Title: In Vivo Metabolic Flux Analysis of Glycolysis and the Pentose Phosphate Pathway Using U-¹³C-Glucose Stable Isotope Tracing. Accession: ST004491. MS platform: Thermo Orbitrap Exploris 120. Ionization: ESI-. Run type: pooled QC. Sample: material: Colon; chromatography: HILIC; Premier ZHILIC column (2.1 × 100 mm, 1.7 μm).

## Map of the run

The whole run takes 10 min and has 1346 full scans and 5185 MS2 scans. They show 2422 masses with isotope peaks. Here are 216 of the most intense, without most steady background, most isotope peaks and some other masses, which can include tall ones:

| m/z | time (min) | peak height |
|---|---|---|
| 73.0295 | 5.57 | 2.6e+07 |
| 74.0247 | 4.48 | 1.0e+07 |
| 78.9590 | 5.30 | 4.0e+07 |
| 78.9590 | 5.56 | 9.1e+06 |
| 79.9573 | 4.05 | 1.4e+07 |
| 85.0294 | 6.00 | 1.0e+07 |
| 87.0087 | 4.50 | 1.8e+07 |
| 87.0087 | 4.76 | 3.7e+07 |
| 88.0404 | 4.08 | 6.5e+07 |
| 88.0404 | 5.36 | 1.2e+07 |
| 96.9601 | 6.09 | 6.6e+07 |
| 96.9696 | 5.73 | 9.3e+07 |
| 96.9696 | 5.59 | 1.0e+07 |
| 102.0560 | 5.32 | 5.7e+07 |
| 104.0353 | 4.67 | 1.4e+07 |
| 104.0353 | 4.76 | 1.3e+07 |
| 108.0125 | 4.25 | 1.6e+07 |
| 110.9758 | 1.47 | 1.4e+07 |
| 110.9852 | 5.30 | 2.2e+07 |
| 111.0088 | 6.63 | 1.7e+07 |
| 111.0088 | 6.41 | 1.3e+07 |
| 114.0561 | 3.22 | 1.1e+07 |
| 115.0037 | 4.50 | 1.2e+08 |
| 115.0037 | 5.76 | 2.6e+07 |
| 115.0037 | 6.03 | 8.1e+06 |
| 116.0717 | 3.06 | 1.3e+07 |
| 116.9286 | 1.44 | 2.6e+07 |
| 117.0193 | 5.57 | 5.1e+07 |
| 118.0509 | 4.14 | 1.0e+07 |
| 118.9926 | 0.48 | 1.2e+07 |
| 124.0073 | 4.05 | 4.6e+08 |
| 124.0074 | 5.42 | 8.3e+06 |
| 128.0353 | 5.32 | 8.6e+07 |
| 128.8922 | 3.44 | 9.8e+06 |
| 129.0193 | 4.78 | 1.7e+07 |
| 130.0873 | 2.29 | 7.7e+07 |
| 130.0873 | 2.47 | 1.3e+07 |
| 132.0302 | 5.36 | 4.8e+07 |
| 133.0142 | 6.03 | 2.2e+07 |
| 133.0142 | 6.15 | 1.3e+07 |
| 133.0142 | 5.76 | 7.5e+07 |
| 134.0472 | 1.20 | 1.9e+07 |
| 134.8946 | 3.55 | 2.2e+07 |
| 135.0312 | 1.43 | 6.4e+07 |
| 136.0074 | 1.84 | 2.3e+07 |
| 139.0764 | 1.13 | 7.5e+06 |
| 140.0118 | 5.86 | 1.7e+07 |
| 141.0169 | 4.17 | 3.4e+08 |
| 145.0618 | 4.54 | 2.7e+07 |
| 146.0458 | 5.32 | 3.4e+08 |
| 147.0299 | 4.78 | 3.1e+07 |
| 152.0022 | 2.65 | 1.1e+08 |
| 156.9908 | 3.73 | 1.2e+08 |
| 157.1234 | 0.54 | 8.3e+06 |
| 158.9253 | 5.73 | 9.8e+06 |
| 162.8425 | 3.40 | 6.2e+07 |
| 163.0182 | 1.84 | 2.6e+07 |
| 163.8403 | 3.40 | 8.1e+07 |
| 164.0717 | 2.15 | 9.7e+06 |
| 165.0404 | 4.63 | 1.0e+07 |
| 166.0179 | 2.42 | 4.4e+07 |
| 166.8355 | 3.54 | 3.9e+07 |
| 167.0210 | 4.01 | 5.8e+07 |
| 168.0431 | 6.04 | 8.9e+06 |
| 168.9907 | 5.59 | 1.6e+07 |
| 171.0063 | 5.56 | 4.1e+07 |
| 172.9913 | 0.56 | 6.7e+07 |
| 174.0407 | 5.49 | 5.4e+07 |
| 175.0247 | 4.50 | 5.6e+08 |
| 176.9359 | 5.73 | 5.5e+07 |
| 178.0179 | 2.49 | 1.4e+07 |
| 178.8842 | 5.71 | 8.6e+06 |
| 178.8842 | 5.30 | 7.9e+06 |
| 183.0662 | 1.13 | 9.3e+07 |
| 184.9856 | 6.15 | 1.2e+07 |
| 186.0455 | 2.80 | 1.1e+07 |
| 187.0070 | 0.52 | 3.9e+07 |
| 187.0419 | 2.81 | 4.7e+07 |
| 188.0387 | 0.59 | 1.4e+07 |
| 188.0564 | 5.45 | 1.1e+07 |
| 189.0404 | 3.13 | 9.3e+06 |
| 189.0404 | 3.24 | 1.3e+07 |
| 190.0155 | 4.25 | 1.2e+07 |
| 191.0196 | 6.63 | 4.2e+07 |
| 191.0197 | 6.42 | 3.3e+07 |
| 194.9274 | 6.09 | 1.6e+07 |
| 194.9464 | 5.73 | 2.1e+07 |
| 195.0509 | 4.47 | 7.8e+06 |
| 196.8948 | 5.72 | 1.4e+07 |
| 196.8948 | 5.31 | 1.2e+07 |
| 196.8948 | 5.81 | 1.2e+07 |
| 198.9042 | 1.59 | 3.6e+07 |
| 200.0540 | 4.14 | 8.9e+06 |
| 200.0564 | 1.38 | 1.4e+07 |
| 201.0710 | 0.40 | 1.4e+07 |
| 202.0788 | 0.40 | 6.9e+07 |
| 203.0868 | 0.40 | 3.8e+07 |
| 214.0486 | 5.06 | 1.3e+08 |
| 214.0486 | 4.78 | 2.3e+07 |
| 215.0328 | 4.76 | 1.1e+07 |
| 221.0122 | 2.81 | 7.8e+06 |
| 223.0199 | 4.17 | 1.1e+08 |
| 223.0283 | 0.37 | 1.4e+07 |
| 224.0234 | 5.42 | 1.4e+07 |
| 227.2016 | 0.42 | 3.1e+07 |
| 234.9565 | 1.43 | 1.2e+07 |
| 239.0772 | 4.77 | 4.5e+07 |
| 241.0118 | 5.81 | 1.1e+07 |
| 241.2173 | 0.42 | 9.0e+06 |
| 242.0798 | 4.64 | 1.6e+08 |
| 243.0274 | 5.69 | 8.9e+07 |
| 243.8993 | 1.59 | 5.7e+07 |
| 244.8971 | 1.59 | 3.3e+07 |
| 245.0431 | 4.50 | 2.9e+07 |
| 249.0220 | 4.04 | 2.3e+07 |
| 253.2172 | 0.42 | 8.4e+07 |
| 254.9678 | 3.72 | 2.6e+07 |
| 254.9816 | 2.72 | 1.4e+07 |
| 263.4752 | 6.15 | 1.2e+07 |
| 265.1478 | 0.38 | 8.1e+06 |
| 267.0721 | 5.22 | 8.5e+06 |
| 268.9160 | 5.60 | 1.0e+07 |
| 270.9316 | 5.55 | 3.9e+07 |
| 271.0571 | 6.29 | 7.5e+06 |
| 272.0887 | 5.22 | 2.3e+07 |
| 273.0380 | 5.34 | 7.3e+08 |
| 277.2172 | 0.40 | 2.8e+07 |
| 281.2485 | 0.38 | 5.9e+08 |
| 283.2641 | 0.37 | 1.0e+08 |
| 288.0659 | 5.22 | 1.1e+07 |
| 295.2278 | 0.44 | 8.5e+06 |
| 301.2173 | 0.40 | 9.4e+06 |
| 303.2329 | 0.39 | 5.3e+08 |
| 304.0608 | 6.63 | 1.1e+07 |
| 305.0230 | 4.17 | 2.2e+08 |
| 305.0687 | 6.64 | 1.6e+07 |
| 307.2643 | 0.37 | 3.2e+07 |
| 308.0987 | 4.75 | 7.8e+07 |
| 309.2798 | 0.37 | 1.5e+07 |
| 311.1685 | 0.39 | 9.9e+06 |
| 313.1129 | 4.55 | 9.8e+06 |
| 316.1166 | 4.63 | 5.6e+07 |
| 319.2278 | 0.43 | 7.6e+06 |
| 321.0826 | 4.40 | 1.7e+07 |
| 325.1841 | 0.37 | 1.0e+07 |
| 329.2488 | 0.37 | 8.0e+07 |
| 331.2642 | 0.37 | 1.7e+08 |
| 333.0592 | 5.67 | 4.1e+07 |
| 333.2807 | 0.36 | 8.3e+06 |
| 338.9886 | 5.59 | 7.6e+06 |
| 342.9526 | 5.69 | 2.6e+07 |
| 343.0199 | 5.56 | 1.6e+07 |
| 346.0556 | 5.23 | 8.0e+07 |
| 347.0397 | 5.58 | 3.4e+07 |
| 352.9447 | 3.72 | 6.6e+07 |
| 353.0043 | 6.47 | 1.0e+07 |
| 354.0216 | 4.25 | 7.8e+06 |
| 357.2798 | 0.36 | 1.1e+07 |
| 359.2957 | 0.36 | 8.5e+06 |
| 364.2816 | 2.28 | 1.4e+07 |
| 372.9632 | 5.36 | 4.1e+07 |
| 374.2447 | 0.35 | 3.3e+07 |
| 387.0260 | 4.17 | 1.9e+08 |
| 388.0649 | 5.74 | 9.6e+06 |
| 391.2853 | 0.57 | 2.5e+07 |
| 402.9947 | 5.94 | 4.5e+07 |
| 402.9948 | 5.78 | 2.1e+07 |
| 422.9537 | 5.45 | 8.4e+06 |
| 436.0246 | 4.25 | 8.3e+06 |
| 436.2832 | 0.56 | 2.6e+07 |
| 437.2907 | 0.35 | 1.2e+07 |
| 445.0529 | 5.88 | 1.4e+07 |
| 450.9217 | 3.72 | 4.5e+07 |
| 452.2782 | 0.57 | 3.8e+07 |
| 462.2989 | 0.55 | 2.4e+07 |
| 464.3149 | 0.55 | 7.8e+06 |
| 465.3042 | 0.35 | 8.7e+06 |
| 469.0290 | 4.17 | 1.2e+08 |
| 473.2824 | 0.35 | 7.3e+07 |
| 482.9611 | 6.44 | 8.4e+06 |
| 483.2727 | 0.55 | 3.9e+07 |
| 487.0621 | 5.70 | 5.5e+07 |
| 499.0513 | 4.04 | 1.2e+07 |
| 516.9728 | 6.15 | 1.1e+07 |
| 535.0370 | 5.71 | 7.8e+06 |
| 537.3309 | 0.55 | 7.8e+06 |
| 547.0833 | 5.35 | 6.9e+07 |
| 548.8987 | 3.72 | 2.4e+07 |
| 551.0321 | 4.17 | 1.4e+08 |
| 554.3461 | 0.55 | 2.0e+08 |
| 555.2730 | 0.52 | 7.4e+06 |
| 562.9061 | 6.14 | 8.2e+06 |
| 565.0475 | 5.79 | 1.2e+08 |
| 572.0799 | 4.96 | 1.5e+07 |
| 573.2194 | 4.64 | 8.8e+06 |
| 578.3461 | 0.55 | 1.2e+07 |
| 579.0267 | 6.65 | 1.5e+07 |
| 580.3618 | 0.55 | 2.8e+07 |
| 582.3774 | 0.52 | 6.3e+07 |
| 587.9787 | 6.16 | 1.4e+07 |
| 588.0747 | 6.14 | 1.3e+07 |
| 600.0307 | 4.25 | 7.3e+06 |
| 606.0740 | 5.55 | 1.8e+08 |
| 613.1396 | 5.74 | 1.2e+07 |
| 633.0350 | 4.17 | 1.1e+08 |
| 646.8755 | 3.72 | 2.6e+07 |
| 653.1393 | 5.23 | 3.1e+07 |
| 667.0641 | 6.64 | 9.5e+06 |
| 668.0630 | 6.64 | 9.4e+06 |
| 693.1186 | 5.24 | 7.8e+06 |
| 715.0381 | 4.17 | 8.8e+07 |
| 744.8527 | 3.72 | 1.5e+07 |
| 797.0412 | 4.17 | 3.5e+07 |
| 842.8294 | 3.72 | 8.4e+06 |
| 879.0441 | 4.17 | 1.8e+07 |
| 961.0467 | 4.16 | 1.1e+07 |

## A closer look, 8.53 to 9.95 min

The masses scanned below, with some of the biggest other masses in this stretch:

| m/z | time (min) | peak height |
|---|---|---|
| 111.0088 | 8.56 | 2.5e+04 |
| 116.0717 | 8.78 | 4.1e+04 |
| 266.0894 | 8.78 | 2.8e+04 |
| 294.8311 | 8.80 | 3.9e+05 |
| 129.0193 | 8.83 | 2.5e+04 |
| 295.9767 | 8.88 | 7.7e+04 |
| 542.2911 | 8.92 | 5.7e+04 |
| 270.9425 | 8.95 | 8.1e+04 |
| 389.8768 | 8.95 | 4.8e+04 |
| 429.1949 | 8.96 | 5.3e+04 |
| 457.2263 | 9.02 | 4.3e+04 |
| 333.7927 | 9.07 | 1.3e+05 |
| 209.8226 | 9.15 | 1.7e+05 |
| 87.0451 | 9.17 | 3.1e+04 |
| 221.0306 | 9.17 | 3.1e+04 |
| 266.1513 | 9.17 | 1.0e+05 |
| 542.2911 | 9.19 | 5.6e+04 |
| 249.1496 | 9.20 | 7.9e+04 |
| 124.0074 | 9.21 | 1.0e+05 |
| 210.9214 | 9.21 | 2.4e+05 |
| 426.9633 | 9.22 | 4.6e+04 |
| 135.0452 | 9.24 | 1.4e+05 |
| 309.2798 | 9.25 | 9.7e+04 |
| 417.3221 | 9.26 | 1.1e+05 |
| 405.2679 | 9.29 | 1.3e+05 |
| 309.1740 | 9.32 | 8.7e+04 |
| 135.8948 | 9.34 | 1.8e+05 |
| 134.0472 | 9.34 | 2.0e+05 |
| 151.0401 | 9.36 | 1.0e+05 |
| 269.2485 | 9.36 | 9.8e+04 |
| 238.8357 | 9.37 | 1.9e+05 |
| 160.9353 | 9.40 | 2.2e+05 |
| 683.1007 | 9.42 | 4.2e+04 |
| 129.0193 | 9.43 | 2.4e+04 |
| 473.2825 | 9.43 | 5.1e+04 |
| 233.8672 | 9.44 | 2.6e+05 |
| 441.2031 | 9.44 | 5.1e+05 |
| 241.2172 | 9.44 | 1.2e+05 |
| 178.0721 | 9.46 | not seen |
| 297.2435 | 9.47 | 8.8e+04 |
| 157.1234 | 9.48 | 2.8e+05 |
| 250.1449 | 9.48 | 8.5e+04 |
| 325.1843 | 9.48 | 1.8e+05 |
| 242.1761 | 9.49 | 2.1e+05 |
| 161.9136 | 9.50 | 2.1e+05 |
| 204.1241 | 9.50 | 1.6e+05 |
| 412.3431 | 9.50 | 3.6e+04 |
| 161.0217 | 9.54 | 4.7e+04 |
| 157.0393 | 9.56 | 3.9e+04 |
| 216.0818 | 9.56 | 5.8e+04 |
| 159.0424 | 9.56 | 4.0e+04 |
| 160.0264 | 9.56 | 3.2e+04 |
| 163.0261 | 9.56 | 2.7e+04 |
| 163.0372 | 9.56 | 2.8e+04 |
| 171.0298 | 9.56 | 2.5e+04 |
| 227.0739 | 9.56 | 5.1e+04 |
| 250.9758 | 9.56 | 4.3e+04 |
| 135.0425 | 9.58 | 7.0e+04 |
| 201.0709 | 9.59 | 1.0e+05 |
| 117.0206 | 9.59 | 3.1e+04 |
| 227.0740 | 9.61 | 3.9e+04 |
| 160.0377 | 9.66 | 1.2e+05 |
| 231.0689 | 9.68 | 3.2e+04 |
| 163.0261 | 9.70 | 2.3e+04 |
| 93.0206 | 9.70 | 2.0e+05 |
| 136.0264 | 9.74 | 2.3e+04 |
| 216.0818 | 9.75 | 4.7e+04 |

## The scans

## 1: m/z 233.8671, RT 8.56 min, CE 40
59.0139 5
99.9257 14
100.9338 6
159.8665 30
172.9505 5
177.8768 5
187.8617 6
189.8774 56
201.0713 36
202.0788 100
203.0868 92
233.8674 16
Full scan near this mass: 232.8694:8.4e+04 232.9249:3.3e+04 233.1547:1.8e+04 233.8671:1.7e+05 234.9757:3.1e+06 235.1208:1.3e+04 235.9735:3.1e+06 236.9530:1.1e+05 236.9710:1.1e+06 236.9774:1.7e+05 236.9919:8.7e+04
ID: Neutral losses: CO2 to 189.8774, C2H2O3 to 159.8665. Formula: undetermined. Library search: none.

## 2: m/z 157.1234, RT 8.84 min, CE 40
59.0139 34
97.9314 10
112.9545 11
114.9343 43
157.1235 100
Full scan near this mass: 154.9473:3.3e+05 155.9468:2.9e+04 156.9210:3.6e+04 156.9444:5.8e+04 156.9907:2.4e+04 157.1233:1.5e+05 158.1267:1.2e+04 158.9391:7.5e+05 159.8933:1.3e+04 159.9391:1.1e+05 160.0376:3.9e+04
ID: C9H17O2-; most likely C9H18O2 as [M-H]-. No structure assigned.

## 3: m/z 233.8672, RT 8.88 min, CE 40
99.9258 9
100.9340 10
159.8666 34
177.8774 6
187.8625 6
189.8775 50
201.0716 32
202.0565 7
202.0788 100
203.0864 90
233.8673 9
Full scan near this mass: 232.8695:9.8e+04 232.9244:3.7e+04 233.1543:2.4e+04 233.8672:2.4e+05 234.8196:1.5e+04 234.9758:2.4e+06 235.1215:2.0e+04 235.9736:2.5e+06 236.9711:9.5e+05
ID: Neutral losses: CO2 to 189.8775, C2H2O3 to 159.8666. Formula: undetermined. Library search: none.

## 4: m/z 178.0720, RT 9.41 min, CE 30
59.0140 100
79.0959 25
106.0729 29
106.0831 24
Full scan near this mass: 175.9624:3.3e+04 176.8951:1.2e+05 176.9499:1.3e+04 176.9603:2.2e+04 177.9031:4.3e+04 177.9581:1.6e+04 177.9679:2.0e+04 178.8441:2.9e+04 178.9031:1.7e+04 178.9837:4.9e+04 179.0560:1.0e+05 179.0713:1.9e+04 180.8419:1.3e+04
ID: C6H12NO5-; most likely C6H13NO5 as [M-H]-. No structure assigned. Confidence 0.91.
Annotated peaks:
- 59.0140: C2H3O2-
Chance of each structure for C6H13NO5 [M-H]-:
- Kanosamine, NC(C(O)C=O)C(O)C(O)CO: 0.08
- Glucosamine, NC1C(O)OC(CO)C(O)C1O: 0.04
- other: 0.88

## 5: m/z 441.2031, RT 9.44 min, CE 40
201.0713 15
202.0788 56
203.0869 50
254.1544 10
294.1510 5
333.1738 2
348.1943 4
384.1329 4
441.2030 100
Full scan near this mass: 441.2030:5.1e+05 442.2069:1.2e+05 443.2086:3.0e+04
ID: Formula only (level 4): C24H30N2O6, [M-H]-.
Annotated peaks:
- 254.1544: C17H20NO-
- 294.1510: C19H20NO2-
- 441.2030: precursor

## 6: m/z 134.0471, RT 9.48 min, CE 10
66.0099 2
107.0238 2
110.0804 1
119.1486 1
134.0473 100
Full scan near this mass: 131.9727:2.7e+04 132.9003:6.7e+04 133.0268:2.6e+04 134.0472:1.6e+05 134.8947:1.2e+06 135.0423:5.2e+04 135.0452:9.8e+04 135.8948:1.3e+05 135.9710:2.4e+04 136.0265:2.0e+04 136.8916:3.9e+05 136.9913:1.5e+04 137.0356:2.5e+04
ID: Composition C5H4N5-; not identified further. Confidence 0.99.

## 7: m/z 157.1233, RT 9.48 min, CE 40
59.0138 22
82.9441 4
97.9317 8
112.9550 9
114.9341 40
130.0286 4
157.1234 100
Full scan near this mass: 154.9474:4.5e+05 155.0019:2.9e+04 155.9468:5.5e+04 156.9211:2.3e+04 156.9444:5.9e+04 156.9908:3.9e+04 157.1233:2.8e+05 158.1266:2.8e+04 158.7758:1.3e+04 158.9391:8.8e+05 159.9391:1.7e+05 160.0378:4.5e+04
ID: C9H17O2-; most likely C9H18O2 as [M-H]-. No structure assigned.

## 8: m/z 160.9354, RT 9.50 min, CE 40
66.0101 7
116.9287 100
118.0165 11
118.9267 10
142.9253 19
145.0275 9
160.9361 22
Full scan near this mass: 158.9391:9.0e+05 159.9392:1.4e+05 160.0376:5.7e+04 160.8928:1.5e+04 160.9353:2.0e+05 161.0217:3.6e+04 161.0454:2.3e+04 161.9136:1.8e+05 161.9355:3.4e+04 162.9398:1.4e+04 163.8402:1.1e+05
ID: Reads as inorganic or metal-containing ion. Confidence 0.80.

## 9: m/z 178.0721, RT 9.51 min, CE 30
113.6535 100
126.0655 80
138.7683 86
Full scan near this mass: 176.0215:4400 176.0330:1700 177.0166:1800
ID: Composition C6H12NO5-; not identified further. A better scan would help confirm this. Some main peaks are unassigned, so the spectrum may be mixed.

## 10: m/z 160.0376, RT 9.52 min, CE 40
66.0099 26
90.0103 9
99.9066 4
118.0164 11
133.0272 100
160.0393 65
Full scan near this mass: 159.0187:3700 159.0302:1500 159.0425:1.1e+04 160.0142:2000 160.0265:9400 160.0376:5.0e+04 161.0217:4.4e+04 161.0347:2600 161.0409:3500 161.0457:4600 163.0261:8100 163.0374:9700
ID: C5H2N7-; most likely C5H3N7 as [M-H]-. No structure assigned. Confidence 0.99.
Chance of each structure for C5H3N7 [M-H]-:
- N#CNc1nc(N)nc(C#N)n1 (in silico): 0.13
- [4-(cyanoamino)-1,3,5-triazin-2-yl]cyanamide, N#CNc1ncnc(NC#N)n1: 0.06
- N#Cc1nnc2ncnn2c1N: 0.04
- N#Cc1nc(-n2cnnc2)n[nH]1 (in silico): 0.03
- other: 0.74

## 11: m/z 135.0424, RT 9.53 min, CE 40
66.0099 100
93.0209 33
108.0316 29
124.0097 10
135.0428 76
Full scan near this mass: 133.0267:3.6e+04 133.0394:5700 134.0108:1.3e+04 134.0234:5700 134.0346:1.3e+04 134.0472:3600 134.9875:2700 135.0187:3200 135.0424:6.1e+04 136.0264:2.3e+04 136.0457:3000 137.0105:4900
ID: C4H3N6-; most likely C4H4N6 as [M-H]-. No structure assigned. Confidence 0.99.
Chance of each structure for C4H4N6 [M-H]-:
- [1,2,4]triazolo[1,5-a][1,3,5]triazin-7-amine, Nc1ncnc2ncnn12: 0.08
- 4,6-diamino-1,3,5-triazine-2-carbonitrile, N#Cc1nc(N)nc(N)n1: 0.04
- other: 0.88

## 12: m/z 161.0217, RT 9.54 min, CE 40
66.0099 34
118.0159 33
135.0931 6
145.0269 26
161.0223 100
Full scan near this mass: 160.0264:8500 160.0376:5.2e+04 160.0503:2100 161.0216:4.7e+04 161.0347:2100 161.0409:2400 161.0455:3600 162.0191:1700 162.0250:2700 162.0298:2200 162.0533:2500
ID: C5HN6O-; most likely C5H2N6O as [M-H]-. No structure assigned. Confidence 0.78.

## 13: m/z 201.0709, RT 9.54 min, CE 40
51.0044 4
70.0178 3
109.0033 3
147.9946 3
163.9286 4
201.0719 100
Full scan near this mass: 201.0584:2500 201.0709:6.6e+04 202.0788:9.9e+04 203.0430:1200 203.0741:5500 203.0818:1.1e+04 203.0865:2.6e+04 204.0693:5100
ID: Ion formula probably C16H9-. Possibly formed in the source.

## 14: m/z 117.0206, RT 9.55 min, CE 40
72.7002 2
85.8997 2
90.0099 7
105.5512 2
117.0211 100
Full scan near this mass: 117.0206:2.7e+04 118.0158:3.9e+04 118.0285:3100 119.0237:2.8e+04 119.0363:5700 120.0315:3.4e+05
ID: Composition C5HN4-; not identified further. A better scan would help confirm this. Confidence 0.98.
Annotated peaks:
- 90.0099: C4N3-
- 117.0211: precursor

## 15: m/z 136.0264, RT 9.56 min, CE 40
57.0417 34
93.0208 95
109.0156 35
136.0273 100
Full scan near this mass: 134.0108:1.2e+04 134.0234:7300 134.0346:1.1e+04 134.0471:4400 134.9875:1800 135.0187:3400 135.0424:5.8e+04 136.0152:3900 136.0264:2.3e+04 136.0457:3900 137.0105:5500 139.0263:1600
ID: C4H2N5O-; most likely C4H3N5O as [M-H]-. No structure assigned. Confidence 0.92.

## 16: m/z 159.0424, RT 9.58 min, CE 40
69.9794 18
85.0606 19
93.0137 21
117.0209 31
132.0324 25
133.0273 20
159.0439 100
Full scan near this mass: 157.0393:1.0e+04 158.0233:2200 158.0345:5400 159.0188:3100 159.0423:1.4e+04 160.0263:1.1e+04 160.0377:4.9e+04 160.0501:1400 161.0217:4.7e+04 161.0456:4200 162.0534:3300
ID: C6H3N6-; most likely C6H4N6 as [M-H]-. No structure assigned. Confidence 0.85.
Chance of each structure for C6H4N6 [M-H]-:
- 4-amino-2H-pyrazolo[3,4-d]pyrimidine-3-carbonitrile, N#Cc1[nH]nc2ncnc(N)c12: 0.42
- Nc1nc2ncnc3ncn1c32: 0.08
- 5,6-diaminopyrazine-2,3-dicarbonitrile, N#Cc1nc(N)c(N)nc1C#N: 0.07
- other: 0.43

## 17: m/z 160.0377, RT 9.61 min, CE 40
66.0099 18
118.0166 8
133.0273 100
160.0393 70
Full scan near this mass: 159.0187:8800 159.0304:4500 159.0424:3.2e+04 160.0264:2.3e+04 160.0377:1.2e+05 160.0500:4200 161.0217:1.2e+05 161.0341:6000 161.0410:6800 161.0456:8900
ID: C5H2N7-; most likely C5H3N7 as [M-H]-. No structure assigned. Confidence 0.99.
Chance of each structure for C5H3N7 [M-H]-:
- N#CNc1nc(N)nc(C#N)n1 (in silico): 0.13
- [4-(cyanoamino)-1,3,5-triazin-2-yl]cyanamide, N#CNc1ncnc(NC#N)n1: 0.06
- N#Cc1nnc2ncnn2c1N: 0.04
- N#Cc1nc(-n2cnnc2)n[nH]1 (in silico): 0.03
- other: 0.74

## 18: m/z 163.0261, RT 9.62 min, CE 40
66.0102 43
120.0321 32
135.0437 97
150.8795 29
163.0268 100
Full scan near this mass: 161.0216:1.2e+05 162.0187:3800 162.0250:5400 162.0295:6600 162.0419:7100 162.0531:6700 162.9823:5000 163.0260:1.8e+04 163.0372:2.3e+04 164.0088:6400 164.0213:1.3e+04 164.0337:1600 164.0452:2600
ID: Ion formula probably C6H3N4O2-. Some main peaks are unassigned, so the spectrum may be mixed. The spectrum may be mixed.

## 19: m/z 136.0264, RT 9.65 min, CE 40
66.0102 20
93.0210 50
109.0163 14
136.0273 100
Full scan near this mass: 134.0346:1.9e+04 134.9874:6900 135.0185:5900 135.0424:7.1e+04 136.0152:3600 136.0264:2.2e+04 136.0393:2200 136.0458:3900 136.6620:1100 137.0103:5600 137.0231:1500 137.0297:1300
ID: C4H2N5O-; most likely C4H3N5O as [M-H]-. No structure assigned. Confidence 1.00.

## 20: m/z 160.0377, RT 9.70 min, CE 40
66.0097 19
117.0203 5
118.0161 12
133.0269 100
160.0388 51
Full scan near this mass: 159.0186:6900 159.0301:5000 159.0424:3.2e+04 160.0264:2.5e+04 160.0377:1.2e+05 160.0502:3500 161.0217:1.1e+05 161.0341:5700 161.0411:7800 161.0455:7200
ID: C5H2N7-; most likely C5H3N7 as [M-H]-. No structure assigned. Confidence 0.99.
Chance of each structure for C5H3N7 [M-H]-:
- N#CNc1nc(N)nc(C#N)n1 (in silico): 0.13
- [4-(cyanoamino)-1,3,5-triazin-2-yl]cyanamide, N#CNc1ncnc(NC#N)n1: 0.06
- N#Cc1nnc2ncnn2c1N: 0.04
- N#Cc1nc(-n2cnnc2)n[nH]1 (in silico): 0.03
- other: 0.74

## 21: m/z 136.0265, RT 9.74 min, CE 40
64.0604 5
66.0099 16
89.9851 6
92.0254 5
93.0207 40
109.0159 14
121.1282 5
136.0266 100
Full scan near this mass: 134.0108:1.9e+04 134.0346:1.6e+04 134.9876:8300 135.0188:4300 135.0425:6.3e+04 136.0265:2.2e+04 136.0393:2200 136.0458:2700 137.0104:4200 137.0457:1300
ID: C4H2N5O-; most likely C4H3N5O as [M-H]-. No structure assigned. Confidence 0.97.

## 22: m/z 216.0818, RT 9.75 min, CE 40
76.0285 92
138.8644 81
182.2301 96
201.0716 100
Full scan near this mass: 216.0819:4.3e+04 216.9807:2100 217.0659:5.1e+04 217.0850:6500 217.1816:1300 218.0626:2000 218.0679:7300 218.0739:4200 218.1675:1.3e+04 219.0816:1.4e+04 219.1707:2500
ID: Ion formula probably C16H10N-. Some main peaks are unassigned, so the spectrum may be mixed.

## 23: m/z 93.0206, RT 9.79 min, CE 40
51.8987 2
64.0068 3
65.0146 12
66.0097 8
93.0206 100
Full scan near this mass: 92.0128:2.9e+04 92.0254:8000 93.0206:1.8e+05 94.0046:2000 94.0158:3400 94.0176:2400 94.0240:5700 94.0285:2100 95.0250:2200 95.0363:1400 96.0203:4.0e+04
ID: C3HN4-; most likely C3H2N4 as [M-H]-. No structure assigned.

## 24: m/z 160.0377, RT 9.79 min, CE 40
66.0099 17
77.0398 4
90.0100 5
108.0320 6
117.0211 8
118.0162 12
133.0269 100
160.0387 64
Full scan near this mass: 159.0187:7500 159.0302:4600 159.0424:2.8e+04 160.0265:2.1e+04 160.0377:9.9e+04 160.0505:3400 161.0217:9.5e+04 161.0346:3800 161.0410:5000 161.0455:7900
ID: C5H2N7-; most likely C5H3N7 as [M-H]-. No structure assigned. Confidence 0.98.
Chance of each structure for C5H3N7 [M-H]-:
- N#CNc1nc(N)nc(C#N)n1 (in silico): 0.13
- [4-(cyanoamino)-1,3,5-triazin-2-yl]cyanamide, N#CNc1ncnc(NC#N)n1: 0.06
- N#Cc1nnc2ncnn2c1N: 0.04
- N#Cc1nc(-n2cnnc2)n[nH]1 (in silico): 0.03
- other: 0.74

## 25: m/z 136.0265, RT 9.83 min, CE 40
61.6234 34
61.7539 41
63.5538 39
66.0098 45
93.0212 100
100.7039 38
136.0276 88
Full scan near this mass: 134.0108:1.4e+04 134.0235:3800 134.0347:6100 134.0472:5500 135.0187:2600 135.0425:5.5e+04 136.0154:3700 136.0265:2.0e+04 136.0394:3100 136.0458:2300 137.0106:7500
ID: C4H2N5O-; most likely C4H3N5O as [M-H]-. No structure assigned.

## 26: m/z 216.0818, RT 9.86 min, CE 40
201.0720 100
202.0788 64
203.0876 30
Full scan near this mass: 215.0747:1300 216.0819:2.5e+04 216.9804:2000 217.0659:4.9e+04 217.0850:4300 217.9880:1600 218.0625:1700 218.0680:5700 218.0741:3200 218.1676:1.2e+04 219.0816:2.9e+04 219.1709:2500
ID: C16H10N-; most likely C16H11N as [M-H]-. No structure assigned.

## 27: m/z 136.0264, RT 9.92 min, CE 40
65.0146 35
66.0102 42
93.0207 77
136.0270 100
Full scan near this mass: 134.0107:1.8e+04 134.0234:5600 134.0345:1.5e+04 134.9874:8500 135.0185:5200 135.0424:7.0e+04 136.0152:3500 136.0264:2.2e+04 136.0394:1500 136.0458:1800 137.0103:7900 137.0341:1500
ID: C4H2N5O-; most likely C4H3N5O as [M-H]-. No structure assigned. Confidence 1.00.
Annotated peaks:
- 65.0146: C3HN2-
- 136.0270: precursor
Chance of each structure for C4H3N5O [M-H]-:
- 5,7-dihydroimidazo[4,5-e][1,2,4]triazin-6-one, O=c1[nH]c2ncnnc2[nH]1: 0.05
- 4,7a-dihydrotriazolo[4,5-d]pyrimidin-5-one, O=C1N=CC2N=NN=C2N1: 0.04
- 6H-[1,2,4]triazolo[1,5-a][1,3,5]triazin-7-one, O=c1[nH]cnc2ncnn12: 0.04
- other: 0.87

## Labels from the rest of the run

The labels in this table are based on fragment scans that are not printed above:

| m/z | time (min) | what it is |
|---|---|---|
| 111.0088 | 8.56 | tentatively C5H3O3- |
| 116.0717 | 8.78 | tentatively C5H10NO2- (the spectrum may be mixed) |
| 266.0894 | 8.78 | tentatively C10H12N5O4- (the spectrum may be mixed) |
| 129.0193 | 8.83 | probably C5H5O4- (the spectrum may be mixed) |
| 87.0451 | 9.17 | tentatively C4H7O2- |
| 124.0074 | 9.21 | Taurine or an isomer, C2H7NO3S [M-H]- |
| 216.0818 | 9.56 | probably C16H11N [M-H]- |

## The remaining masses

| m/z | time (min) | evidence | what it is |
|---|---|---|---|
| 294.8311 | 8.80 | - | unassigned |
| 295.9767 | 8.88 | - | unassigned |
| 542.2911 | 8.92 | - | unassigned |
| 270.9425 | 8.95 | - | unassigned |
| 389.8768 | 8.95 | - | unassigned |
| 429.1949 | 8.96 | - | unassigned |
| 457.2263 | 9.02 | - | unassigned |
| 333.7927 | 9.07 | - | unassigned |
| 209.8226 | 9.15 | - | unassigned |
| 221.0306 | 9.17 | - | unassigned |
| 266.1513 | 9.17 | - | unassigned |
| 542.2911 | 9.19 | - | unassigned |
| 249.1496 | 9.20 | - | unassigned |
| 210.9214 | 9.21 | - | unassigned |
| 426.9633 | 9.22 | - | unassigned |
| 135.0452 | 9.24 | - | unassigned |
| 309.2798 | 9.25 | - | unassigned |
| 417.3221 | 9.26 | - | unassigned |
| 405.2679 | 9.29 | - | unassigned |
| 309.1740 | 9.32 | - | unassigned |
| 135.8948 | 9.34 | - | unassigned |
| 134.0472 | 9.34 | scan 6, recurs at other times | C5H4N5- (perhaps background, or a peak's tail) |
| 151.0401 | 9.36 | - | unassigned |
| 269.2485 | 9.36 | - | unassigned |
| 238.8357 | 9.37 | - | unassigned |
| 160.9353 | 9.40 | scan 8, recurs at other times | probably an inorganic or metal-containing ion (perhaps background, or a peak's tail) |
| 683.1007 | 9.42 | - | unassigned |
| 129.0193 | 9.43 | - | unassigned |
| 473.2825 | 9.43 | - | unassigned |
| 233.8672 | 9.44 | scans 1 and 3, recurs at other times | unassigned (perhaps background, or a peak's tail) |
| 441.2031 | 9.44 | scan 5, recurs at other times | probably C24H30N2O6 [M-H]- (perhaps background, or a peak's tail) |
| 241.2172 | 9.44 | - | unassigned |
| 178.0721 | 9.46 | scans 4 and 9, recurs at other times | probably C6H13NO5 [M-H]- (not in the survey scan, so doubtful) (perhaps background, or a peak's tail) |
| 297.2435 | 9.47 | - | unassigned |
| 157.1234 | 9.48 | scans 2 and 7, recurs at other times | probably C9H18O2 [M-H]- (perhaps background, or a peak's tail) |
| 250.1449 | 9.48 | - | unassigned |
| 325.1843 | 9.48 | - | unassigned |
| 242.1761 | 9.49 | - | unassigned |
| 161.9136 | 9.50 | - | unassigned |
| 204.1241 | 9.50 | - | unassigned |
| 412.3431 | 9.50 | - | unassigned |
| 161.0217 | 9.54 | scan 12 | probably C5H2N6O [M-H]- |
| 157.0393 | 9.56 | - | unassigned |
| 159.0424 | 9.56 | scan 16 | probably C6H4N6 [M-H]- |
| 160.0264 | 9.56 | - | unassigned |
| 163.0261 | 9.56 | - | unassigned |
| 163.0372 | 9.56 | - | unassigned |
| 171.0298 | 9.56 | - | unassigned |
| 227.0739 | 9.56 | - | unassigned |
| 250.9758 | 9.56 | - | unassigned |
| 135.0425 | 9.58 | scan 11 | probably C4H4N6 [M-H]- |
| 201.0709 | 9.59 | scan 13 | tentatively C16H9- |
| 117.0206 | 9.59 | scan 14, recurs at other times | probably C5HN4- (perhaps background, or a peak's tail) |
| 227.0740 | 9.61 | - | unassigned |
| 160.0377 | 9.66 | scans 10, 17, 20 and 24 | probably C5H3N7 [M-H]- |
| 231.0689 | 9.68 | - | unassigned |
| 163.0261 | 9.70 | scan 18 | tentatively C6H3N4O2- (the spectrum may be mixed) |
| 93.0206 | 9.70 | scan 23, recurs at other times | probably C3H2N4 [M-H]- (perhaps background, or a peak's tail) |
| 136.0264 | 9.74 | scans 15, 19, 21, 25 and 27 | probably C4H3N5O [M-H]- |
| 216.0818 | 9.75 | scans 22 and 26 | probably C16H11N [M-H]- |